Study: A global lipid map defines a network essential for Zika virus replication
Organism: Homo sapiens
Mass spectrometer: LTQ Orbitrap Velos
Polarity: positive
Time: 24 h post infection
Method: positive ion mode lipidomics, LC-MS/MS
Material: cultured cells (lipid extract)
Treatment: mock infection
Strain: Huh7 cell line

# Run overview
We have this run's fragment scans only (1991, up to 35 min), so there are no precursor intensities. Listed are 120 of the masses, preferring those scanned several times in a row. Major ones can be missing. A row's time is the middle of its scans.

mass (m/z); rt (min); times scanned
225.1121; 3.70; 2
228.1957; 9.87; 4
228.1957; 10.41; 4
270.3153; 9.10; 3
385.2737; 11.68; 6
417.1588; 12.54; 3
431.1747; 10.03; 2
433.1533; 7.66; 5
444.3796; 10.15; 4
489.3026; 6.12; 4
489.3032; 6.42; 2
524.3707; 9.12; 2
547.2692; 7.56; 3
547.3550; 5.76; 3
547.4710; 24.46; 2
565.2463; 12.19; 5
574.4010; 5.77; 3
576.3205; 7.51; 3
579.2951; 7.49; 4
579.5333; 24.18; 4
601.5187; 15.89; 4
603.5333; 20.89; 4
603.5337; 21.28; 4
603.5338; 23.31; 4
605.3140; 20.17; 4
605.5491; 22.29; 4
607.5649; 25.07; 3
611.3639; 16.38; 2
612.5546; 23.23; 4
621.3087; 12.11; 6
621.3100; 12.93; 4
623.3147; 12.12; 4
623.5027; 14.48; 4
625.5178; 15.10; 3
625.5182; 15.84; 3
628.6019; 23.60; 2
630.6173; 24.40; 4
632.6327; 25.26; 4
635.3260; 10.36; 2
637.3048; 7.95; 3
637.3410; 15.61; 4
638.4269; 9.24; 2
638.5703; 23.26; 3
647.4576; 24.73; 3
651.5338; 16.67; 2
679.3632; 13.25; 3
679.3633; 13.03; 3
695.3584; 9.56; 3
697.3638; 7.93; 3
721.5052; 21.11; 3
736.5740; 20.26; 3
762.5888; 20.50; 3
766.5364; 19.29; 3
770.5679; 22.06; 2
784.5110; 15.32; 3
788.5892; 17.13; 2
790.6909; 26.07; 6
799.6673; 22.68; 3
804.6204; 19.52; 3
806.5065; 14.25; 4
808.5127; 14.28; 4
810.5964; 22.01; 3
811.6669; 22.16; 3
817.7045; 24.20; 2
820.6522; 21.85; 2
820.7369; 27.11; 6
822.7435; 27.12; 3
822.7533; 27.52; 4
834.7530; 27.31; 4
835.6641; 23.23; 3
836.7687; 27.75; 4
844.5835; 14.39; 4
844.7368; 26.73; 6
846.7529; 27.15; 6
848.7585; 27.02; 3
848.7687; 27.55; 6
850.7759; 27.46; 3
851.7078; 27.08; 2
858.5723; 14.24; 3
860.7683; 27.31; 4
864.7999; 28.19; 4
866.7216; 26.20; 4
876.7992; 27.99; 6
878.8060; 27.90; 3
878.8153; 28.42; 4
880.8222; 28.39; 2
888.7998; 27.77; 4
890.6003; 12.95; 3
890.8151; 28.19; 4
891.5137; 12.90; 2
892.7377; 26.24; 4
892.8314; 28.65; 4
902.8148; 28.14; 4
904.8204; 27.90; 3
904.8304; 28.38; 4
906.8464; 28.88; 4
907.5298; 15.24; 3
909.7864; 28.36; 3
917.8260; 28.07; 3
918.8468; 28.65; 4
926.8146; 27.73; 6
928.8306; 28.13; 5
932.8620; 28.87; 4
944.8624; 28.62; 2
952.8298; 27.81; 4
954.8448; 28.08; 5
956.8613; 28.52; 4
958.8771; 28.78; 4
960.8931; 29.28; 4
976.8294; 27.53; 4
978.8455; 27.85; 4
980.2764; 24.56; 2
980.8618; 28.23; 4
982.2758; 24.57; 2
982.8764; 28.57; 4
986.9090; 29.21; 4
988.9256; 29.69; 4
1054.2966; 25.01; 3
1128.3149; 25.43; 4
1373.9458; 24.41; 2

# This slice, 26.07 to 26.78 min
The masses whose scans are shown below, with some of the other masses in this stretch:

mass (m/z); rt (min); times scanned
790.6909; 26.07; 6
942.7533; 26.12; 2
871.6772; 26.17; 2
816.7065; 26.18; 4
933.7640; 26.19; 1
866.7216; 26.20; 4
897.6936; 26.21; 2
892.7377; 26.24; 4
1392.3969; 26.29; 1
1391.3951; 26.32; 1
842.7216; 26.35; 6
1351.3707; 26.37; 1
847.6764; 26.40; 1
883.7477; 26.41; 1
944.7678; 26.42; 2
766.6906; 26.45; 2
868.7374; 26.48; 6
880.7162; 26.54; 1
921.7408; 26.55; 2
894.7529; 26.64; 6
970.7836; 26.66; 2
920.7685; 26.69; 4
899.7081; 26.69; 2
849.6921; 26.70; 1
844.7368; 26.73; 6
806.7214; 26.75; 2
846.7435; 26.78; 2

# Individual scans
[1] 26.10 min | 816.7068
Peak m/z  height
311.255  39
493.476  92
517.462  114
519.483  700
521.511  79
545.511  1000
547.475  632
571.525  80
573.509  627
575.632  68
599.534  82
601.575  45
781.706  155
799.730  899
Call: Ion formula probably C51H94NO6+.

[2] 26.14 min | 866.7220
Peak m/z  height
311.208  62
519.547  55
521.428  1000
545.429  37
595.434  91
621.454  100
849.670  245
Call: Ion formula probably C55H96NO6+. A better scan would help confirm this. Some main peaks are unassigned, so the spectrum may be mixed.

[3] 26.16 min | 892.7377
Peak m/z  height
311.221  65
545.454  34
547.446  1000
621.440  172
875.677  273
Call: Composition C57H98NO6+; not identified further. A better scan would help confirm this.

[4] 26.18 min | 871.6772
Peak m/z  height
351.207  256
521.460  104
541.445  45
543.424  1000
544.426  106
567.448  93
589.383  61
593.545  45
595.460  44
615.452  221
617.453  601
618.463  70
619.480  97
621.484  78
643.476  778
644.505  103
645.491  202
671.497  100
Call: Composition C55H92NaO6+; not identified further. A better scan would help confirm this.

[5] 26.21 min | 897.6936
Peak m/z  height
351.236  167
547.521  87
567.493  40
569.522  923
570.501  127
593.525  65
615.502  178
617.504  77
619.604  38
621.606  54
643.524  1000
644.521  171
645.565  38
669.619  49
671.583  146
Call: Composition C57H94NaO6+; not identified further. A better scan would help confirm this.

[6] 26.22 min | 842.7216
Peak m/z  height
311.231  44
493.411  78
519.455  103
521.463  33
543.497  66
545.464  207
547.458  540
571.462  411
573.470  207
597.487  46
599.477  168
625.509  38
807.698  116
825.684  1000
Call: Composition C53H96NO6+; not identified further.

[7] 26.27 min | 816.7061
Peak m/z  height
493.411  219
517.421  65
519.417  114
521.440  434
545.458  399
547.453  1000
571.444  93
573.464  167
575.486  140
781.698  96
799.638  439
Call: Composition C51H94NO6+; not identified further. Some main peaks are unassigned, so the spectrum may be mixed.

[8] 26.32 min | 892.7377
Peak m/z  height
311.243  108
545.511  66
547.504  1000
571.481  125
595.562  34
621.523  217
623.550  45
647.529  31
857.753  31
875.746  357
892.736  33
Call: Composition C57H98NO6+; not identified further. A better scan would help confirm this.

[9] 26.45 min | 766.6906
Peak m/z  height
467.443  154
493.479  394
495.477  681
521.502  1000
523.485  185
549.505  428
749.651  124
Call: Ion formula probably C47H92NO6+. A better scan would help confirm this.

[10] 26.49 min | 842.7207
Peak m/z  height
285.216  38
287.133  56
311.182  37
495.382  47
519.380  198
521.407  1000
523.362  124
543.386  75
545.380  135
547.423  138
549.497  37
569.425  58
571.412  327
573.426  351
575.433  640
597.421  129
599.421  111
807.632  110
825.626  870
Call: Ion formula probably C53H96NO6+. Some main peaks are unassigned, so the spectrum may be mixed.

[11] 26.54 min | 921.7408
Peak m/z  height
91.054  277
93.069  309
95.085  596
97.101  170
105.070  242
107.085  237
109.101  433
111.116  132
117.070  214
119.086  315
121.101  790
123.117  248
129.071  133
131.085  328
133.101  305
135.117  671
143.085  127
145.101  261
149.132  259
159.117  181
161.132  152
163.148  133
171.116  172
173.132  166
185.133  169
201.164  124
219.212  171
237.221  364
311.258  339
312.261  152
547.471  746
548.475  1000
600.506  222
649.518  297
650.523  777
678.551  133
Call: Low-mass fragments fit 173.132 C13H17+, 163.148 C12H19+, 161.132 C12H17+, 159.117 C12H15+, 149.132 C11H17+, 145.101 C11H13+, 143.085 C11H11+, 135.117 C10H15+, 133.101 C10H13+, 131.085 C10H11+, 123.117 C9H15+, 121.101 C9H13+, 119.086 C9H11+, 117.070 C9H9+, 109.101 C8H13+, 107.085 C8H11+, 105.070 C8H9+, 97.101 C7H13+, 95.085 C7H11+, 93.069 C7H9+, 91.054 C7H7+. No confident formula. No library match.

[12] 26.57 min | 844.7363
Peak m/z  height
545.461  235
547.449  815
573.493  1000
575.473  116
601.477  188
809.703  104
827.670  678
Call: Composition C53H98NO6+; not identified further. Some main peaks are unassigned, so the spectrum may be mixed.

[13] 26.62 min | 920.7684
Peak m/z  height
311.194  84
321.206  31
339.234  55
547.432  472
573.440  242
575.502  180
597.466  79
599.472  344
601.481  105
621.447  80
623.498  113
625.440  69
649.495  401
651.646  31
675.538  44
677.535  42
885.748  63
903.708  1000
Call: Ion formula probably C59H102NO6+.

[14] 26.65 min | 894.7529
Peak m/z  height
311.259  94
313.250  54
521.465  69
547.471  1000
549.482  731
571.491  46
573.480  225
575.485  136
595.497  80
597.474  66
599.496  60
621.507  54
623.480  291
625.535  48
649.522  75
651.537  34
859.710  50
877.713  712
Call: Ion C57H100NO6+, likely [M+NH4]+ of C57H96O6; structure open.

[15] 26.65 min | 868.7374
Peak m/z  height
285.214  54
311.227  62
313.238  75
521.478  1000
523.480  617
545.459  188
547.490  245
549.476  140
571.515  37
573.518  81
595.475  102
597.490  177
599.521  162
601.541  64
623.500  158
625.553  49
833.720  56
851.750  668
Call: Composition C55H98NO6+; not identified further.

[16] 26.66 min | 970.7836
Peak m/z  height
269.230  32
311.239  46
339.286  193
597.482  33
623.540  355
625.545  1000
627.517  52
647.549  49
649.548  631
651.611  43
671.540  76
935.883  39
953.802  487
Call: Composition C63H104NO6+; not identified further. Likely class: Glycerolipids. A better scan would help confirm this.
Assigned peaks:
- 623.540 = C42H71O3+
- 625.545 = C41H71NO3+•
- 671.540 = C46H71O3+

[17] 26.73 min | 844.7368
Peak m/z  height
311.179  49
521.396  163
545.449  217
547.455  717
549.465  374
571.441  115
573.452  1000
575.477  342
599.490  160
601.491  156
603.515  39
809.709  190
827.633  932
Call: Ion formula probably C53H98NO6+.

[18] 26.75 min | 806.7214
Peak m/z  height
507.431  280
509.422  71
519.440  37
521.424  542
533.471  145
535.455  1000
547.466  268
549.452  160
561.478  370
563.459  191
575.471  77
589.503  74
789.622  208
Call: Composition C50H96NO6+; not identified further.

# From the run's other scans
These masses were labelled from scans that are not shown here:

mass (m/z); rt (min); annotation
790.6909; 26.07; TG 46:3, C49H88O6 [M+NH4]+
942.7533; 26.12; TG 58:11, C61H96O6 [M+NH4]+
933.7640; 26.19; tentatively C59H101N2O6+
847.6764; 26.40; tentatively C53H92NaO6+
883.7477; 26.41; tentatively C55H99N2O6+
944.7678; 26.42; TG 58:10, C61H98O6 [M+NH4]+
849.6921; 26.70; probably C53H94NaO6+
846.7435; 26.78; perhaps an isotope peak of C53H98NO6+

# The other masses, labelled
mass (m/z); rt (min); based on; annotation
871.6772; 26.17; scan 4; probably C55H92NaO6+
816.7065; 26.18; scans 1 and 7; tentatively C51H94NO6+
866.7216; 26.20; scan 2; tentatively C55H96NO6+ (the spectrum may be mixed)
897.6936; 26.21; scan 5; probably C57H94NaO6+
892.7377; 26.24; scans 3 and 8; probably C57H98NO6+
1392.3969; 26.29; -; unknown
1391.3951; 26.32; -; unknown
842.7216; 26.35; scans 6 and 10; probably C53H96NO6+
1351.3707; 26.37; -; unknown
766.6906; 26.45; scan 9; tentatively C47H92NO6+
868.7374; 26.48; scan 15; probably C55H98NO6+
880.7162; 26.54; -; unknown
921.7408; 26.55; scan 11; unknown
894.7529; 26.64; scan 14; probably C57H96O6 [M+NH4]+
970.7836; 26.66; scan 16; probably C63H104NO6+
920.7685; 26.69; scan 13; tentatively C59H102NO6+
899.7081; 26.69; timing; probably [M+Na]+ of the molecule that gives 894.7529 (C57H96O6)
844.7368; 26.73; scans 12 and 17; probably C53H98NO6+ (the spectrum may be mixed)
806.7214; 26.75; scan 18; probably C50H96NO6+

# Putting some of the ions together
- At 26.64 min, 2 masses probably come from one molecule, C57H96O6: 894.7529 [M+NH4]+ and 899.7081 [M+Na]+.